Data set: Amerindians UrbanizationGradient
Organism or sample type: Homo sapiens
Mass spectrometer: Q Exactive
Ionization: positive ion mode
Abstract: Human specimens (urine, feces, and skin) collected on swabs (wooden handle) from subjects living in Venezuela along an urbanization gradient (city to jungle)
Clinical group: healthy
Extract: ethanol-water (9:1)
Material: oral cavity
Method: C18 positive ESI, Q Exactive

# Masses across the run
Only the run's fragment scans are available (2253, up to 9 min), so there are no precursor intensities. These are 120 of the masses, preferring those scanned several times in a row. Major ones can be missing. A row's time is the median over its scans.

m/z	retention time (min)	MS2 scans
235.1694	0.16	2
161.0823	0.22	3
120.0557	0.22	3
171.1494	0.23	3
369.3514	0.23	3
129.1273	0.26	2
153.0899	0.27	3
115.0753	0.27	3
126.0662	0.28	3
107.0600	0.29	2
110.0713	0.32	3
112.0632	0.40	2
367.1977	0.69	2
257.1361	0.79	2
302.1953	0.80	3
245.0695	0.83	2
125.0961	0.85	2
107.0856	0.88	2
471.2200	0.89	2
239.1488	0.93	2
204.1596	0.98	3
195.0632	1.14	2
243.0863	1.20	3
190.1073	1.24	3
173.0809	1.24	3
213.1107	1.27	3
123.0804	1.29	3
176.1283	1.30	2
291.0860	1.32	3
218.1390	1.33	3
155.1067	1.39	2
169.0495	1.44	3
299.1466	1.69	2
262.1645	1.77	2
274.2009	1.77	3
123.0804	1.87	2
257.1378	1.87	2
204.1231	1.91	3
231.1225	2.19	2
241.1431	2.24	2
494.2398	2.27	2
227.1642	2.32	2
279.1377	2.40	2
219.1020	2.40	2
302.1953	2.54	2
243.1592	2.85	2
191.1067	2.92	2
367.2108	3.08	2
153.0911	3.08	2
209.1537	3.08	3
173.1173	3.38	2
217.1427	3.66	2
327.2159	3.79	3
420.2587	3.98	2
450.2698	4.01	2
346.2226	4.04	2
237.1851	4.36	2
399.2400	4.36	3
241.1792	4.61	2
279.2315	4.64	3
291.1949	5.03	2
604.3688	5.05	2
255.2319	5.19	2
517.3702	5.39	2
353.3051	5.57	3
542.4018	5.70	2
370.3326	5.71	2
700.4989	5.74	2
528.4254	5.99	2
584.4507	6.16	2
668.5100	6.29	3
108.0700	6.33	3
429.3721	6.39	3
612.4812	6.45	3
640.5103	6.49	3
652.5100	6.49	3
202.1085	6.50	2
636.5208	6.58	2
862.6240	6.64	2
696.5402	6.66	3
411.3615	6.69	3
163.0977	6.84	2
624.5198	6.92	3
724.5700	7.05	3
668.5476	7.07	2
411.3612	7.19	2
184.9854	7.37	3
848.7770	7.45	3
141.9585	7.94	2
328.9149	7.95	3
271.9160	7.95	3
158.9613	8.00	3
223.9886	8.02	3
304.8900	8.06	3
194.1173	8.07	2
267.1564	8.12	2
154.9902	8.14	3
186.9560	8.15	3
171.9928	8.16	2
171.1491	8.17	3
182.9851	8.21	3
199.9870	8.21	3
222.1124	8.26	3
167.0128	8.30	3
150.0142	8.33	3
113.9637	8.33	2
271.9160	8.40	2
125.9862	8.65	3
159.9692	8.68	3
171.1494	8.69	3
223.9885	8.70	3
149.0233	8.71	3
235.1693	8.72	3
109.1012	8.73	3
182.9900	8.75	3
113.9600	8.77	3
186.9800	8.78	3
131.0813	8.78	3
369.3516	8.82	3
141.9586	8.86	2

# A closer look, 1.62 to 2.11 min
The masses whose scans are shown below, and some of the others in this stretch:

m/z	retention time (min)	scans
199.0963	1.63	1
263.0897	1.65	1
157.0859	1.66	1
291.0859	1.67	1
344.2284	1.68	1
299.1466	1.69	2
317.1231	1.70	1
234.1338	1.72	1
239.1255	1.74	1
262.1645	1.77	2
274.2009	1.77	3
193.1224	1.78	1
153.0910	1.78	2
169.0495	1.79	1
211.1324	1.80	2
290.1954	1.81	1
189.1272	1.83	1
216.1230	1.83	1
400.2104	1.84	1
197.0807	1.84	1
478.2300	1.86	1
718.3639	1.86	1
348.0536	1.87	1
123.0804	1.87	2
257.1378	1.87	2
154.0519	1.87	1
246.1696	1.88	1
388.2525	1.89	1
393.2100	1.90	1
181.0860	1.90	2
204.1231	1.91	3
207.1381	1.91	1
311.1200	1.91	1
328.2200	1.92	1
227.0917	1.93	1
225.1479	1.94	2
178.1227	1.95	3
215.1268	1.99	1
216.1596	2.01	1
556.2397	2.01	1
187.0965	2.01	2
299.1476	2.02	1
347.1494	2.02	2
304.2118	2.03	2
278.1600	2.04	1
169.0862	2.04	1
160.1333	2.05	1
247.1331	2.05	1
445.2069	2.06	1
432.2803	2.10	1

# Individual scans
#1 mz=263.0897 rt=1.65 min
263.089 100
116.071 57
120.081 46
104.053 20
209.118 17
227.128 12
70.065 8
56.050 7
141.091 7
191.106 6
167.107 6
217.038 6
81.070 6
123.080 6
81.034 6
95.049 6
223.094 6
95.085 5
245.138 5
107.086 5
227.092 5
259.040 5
By mass alone: 120.081 C8H10N+, 116.071 C5H10NO2+, 107.086 C8H11+, 95.085 C7H11+, 95.049 C6H7O+, 81.070 C6H9+, 81.034 C5H5O+, 70.065 C4H8N+, 56.050 C3H6N+. Commonly read as 120.081 (phenylalanine immonium), though other structures fit.

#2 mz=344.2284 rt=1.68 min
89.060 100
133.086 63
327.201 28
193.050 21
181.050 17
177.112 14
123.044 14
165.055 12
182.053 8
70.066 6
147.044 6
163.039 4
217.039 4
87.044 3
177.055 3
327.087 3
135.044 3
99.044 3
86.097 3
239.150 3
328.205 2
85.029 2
[M+NH4]+ of C14H30O8, probably heptaethylene glycol, OCCOCCOCCOCCOCCOCCOCCO. Confidence 0.80.
Candidates for C14H30O8 [M+NH4]+, with the chance of each:
heptaethylene glycol, OCCOCCOCCOCCOCCOCCOCCO 0.80
other 0.20
Assigned peaks:
327.201 = C14H31O8+ (NH3 lost)
177.112 = C8H17O4+ (piece *CCOCCOCCOCCO)
165.055 = C9H9O3+
147.044 = C9H7O2+
123.044 = C7H7O2+
89.060 = C4H9O2+ (piece *CCOCCO)

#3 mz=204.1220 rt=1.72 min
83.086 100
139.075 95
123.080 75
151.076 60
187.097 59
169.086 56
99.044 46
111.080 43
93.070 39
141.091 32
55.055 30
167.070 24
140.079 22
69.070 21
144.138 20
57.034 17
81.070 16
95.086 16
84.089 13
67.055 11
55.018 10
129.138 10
Tentative composition C9H18NO4+. Confidence 0.59.
Assigned peaks:
187.097 = C9H15O4+ (NH3 lost)
169.086 = C9H13O3+ (H2O + NH3 lost)
151.076 = C9H11O2+ (2 H2O + NH3 lost)
141.091 = C8H13O2+ (CH5NO2 lost)
139.075 = C8H11O2+
111.080 = C7H11O+ (C2H7NO3 lost)
99.044 = C5H7O2+
95.086 = C7H11+
93.070 = C7H9+
83.086 = C6H11+
81.070 = C6H9+
69.070 = C5H9+
67.055 = C5H7+
57.034 = C3H5O+
55.055 = C4H7+
55.018 = C3H3O+

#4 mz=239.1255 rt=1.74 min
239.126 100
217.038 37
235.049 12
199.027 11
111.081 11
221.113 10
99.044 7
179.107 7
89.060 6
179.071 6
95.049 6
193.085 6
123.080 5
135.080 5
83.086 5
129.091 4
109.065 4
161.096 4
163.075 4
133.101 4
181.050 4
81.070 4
Tentative composition C11H20NaO4+. Another ion of the same compound would help confirm this.

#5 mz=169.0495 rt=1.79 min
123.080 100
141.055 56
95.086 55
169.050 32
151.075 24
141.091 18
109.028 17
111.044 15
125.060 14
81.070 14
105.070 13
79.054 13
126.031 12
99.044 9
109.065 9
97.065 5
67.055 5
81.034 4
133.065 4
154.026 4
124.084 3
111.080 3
Ion C8H9O4+, likely [M+H]+ of C8H8O4; structure open.

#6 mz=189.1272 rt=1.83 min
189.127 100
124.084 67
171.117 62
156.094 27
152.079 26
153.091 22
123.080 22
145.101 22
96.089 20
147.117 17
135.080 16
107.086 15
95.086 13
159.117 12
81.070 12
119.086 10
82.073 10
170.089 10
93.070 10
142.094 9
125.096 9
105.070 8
The ion is C13H17O+. Confidence 1.00.
Assigned peaks:
189.127 = C13H17O+ (precursor)
171.117 = C13H15+ (H2O lost)
159.117 = C12H15+ (CH2O lost)
156.094 = C12H12+•
147.117 = C11H15+ (C2H2O lost)
145.101 = C11H13+ (C2H4O lost)
135.080 = C9H11O+ (C4H6 lost)
119.086 = C9H11+ (C4H6O lost)
107.086 = C8H11+ (C5H6O lost)
105.070 = C8H9+ (C5H8O lost)
95.086 = C7H11+ (C6H6O lost)
93.070 = C7H9+ (C6H8O lost)
81.070 = C6H9+

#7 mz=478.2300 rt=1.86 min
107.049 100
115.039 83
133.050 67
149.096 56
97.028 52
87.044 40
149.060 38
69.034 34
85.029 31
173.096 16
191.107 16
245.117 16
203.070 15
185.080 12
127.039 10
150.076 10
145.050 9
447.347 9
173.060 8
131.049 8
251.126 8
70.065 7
The ion is C21H36NO11+. Confidence 1.00. Class: Fatty Acyls.
Assigned peaks:
245.117 = C15H17O3+
203.070 = C12H11O3+
191.107 = C12H15O2+
185.080 = C9H13O4+
173.096 = C12H13O+
173.060 = C11H9O2+
150.076 = C5H12NO4+
149.096 = C10H13O+
149.060 = C9H9O2+
145.050 = C6H9O4+
133.050 = C5H9O4+
131.049 = C9H7O+
127.039 = C6H7O3+
115.039 = C5H7O3+
107.049 = C7H7O+
97.028 = C5H5O2+
87.044 = C4H7O2+
85.029 = C4H5O2+
69.034 = C4H5O+

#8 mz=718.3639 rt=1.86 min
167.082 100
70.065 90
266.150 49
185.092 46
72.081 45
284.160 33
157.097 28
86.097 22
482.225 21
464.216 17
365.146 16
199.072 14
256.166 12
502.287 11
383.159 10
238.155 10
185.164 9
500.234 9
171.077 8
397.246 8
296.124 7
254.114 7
Ion C30H52N7O13+, likely [M+H]+ of C30H51N7O13; structure open. Confidence 0.81. Class: Polypeptides.
Assigned peaks:
397.246 = C19H33N4O5+
296.124 = C13H18N3O5+
284.160 = C13H22N3O4+
266.150 = C13H20N3O3+
256.166 = C12H22N3O3+
238.155 = C12H20N3O2+
199.072 = C8H11N2O4+
185.164 = C10H21N2O+
185.092 = C8H13N2O3+
171.077 = C7H11N2O3+
167.082 = C8H11N2O2+
157.097 = C7H13N2O2+
86.097 = C5H12N+
72.081 = C4H10N+
70.065 = C4H8N+

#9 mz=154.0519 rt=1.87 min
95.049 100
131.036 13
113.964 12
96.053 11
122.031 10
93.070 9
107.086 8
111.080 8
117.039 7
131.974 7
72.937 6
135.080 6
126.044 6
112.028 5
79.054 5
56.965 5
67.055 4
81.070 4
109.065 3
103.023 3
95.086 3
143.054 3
By mass alone: 95.049 C6H7O+, 79.054 C6H7+.

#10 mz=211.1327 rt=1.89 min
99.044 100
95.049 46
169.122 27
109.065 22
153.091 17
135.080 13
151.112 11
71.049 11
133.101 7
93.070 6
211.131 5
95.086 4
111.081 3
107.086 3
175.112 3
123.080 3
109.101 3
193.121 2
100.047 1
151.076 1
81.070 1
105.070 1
The ion is C12H19O3+. Confidence 1.00.
Assigned peaks:
211.131 = C12H19O3+ (precursor)
169.122 = C10H17O2+ (C2H2O lost)
153.091 = C9H13O2+ (C3H6O lost)
151.112 = C10H15O+ (C2H4O2 lost)
135.080 = C9H11O+ (C3H8O2 lost)
109.065 = C7H9O+
99.044 = C5H7O2+
95.049 = C6H7O+
93.070 = C7H9+
71.049 = C4H7O+

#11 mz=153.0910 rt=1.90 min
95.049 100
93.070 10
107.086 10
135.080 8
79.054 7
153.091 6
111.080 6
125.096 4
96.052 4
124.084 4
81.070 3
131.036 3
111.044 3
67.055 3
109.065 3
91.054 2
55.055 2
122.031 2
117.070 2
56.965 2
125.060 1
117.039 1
The ion is C9H13O2+. Confidence 1.00.
Assigned peaks:
153.091 = C9H13O2+ (precursor)
135.080 = C9H11O+ (H2O lost)
111.080 = C7H11O+ (C2H2O lost)
107.086 = C8H11+ (CH2O2 lost)
95.049 = C6H7O+ (C3H6O lost)
93.070 = C7H9+ (C2H4O2 lost)
79.054 = C6H7+ (C3H6O2 lost)

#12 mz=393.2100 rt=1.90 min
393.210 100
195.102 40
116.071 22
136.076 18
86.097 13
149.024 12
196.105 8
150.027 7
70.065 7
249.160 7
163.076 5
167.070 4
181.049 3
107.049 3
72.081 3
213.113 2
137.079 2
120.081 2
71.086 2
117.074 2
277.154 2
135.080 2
By mass alone: 120.081 C8H10N+, 116.071 C5H10NO2+, 86.097 C5H12N+, 72.081 C4H10N+, 71.086 C5H11+, 70.065 C4H8N+. Commonly read as 86.097 (leucine or isoleucine immonium), 70.065 (proline immonium), though other structures fit.

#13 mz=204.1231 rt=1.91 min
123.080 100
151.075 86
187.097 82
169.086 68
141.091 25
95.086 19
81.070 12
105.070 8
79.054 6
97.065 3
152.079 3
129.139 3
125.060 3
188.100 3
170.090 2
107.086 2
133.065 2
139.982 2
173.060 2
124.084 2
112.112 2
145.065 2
The ion is C9H18NO4+. Confidence 1.00.
Assigned peaks:
187.097 = C9H15O4+ (NH3 lost)
169.086 = C9H13O3+ (H2O + NH3 lost)
151.075 = C9H11O2+ (2 H2O + NH3 lost)
141.091 = C8H13O2+ (CH5NO2 lost)
105.070 = C8H9+
95.086 = C7H11+
81.070 = C6H9+
79.054 = C6H7+

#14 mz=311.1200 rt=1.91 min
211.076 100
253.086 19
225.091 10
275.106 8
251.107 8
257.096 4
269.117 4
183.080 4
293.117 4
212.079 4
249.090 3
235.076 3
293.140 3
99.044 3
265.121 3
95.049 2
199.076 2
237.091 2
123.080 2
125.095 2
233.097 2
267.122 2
Tentative composition C12H20N2NaO6+. Another ion of the same compound would help confirm this. Some main peaks are unassigned, so the spectrum may be mixed.

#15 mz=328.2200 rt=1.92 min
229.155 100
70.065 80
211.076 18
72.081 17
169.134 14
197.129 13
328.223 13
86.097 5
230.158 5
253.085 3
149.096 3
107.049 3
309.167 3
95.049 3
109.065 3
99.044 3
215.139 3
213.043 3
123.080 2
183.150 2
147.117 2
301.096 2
By mass alone: 86.097 C5H12N+, 72.081 C4H10N+, 70.065 C4H8N+. Commonly read as 70.065 (proline immonium), though other structures fit.

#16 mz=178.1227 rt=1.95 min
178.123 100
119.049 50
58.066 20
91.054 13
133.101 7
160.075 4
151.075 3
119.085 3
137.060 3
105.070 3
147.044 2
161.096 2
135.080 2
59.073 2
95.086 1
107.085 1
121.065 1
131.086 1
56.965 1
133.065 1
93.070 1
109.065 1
The ion is C11H16NO+. Confidence 1.00.
Candidates for C11H16NO [M]+, with the chance of each:
(2-formylphenyl)methyl-trimethylazanium, C[N+](C)(C)Cc1ccccc1C=O 0.16
trimethyl(phenacyl)azanium, C[N+](C)(C)CC(=O)c1ccccc1 0.09
(3-formylphenyl)methyl-trimethylazanium, C[N+](C)(C)Cc1cccc(C=O)c1 0.06
other 0.69
Assigned peaks:
178.123 = C11H16NO+ (precursor)
119.085 = C9H11+ (C2H5NO lost)
119.049 = C8H7O+ (C3H9N lost)
105.070 = C8H9+ (C3H7NO lost)
91.054 = C7H7+ (C4H9NO lost)
58.066 = C3H8N+

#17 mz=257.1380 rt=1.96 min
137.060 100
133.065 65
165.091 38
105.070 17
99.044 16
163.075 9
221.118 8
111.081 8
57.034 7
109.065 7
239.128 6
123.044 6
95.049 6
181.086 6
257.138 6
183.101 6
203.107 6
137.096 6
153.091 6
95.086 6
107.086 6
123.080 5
The ion is C13H21O5+. Confidence 0.99.
Assigned peaks:
257.138 = C13H21O5+ (precursor)
239.128 = C13H19O4+ (H2O lost)
221.118 = C13H17O3+ (2 H2O lost)
203.107 = C13H15O2+ (3 H2O lost)
183.101 = C10H15O3+ (C3H6O2 lost)
181.086 = C10H13O3+ (C3H8O2 lost)
165.091 = C10H13O2+ (C3H8O3 lost)
163.075 = C10H11O2+
153.091 = C9H13O2+
137.096 = C9H13O+
137.060 = C8H9O2+
133.065 = C9H9O+
123.044 = C7H7O2+
111.081 = C7H11O+
109.065 = C7H9O+
107.086 = C8H11+
105.070 = C8H9+
99.044 = C5H7O2+
95.086 = C7H11+
95.049 = C6H7O+
57.034 = C3H5O+

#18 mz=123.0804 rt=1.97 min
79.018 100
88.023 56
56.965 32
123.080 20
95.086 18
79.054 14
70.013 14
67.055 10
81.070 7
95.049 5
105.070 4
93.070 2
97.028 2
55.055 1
Ion C8H11O+, likely [M+H]+ of C8H10O; structure open. Confidence 0.98.
Assigned peaks:
105.070 = C8H9+ (H2O lost)
95.086 = C7H11+ (CO lost)
95.049 = C6H7O+ (C2H4 lost)
81.070 = C6H9+ (C2H2O lost)
79.054 = C6H7+ (C2H4O lost)
79.018 = C5H3O+ (C3H8 lost)
67.055 = C5H7+ (C3H4O lost)

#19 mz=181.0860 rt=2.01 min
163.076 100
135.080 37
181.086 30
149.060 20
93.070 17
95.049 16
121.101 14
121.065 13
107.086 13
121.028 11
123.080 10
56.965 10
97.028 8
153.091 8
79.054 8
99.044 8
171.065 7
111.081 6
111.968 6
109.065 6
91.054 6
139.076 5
The ion is C10H13O3+. Confidence 1.00.
Assigned peaks:
181.086 = C10H13O3+ (precursor)
163.076 = C10H11O2+ (H2O lost)
153.091 = C9H13O2+ (CO lost)
149.060 = C9H9O2+ (CH4O lost)
139.076 = C8H11O2+ (C2H2O lost)
135.080 = C9H11O+ (CH2O2 lost)
121.065 = C8H9O+ (C2H4O2 lost)
121.028 = C7H5O2+ (C3H8O lost)
111.081 = C7H11O+ (C3H2O2 lost)
109.065 = C7H9O+ (C3H4O2 lost)
107.086 = C8H11+ (C2H2O3 lost)
99.044 = C5H7O2+ (C5H6O lost)
97.028 = C5H5O2+ (C5H8O lost)
95.049 = C6H7O+ (C4H6O2 lost)
93.070 = C7H9+ (C3H4O3 lost)
91.054 = C7H7+ (C3H6O3 lost)
79.054 = C6H7+

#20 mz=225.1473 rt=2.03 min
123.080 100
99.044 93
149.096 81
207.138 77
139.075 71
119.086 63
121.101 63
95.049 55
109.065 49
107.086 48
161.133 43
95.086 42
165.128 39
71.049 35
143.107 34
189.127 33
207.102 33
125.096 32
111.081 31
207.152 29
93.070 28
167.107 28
Ion C13H21O3+, likely [M+H]+ of C13H20O3; structure open. Confidence 0.73.
Assigned peaks:
207.138 = C13H19O2+ (H2O lost)
189.127 = C13H17O+ (2 H2O lost)
167.107 = C10H15O2+ (C3H6O lost)
165.128 = C11H17O+ (C2H4O2 lost)
161.133 = C12H17+ (CH2O2 + H2O lost)
149.096 = C10H13O+ (C3H8O2 lost)
143.107 = C8H15O2+ (C5H6O lost)
139.075 = C8H11O2+ (C5H10O lost)
119.086 = C9H11+
111.081 = C7H11O+
109.065 = C7H9O+
107.086 = C8H11+
99.044 = C5H7O2+
95.086 = C7H11+
95.049 = C6H7O+
93.070 = C7H9+
71.049 = C4H7O+

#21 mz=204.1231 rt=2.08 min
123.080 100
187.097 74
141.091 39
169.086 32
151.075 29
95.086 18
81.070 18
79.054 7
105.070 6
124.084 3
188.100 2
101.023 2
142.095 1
The ion is C9H18NO4+. Confidence 1.00.
Assigned peaks:
187.097 = C9H15O4+ (NH3 lost)
169.086 = C9H13O3+ (H2O + NH3 lost)
151.075 = C9H11O2+ (2 H2O + NH3 lost)
141.091 = C8H13O2+ (CH5NO2 lost)
105.070 = C8H9+
95.086 = C7H11+
81.070 = C6H9+
79.054 = C6H7+

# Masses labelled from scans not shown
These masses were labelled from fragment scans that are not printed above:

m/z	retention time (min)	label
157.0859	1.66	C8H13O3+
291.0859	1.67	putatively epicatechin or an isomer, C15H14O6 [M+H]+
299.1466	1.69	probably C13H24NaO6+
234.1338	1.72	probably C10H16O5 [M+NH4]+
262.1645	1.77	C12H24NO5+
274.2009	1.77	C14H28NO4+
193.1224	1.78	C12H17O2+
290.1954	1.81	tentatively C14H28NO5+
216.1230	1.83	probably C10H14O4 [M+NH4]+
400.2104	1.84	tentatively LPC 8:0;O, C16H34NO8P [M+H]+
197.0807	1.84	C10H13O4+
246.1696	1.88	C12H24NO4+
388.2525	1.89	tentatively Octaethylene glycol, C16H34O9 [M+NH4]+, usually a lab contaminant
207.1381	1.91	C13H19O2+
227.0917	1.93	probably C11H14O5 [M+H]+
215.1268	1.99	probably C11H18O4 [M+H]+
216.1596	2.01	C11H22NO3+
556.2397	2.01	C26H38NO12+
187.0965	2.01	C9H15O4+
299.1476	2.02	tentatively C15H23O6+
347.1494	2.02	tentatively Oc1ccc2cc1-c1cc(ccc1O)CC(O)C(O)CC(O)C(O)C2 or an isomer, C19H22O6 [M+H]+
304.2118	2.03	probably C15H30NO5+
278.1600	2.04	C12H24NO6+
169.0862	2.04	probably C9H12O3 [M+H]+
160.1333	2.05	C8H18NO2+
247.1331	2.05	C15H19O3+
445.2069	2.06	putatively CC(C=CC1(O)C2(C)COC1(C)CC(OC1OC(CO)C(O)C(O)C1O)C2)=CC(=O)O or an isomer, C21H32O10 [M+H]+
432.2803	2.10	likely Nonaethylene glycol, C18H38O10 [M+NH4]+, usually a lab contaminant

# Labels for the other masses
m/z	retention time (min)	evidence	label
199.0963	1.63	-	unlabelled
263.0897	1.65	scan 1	unlabelled
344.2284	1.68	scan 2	likely heptaethylene glycol, C14H30O8 [M+NH4]+, usually a lab contaminant
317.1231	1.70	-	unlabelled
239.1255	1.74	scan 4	tentatively C11H20NaO4+
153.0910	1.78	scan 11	C9H13O2+
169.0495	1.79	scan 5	probably C8H8O4 [M+H]+
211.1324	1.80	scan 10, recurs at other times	C12H19O3+ (perhaps background, or a peak's tail)
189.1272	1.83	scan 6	C13H17O+
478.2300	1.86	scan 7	C21H36NO11+
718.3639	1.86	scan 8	probably C30H51N7O13 [M+H]+
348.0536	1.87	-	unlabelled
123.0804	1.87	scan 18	probably C8H10O [M+H]+
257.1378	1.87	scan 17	C13H21O5+
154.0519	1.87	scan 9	unlabelled
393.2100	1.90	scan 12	unlabelled
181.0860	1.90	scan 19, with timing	probably [M+H-H2O]+ of the molecule that gives 216.1230 (C10H14O4)
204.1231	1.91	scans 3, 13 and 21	tentatively C9H18NO4+
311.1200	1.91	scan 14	tentatively C12H20N2NaO6+ (the spectrum may be mixed)
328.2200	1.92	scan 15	unlabelled
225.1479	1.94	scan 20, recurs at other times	probably C13H20O3 [M+H]+ (perhaps background, or a peak's tail)
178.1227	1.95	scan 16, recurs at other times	C11H16NO+ (perhaps background, or a peak's tail)

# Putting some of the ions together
- At 1.83 min, 2 masses probably come from one molecule, C10H14O4: 216.1230 [M+NH4]+ and 181.0860 [M+H-H2O]+.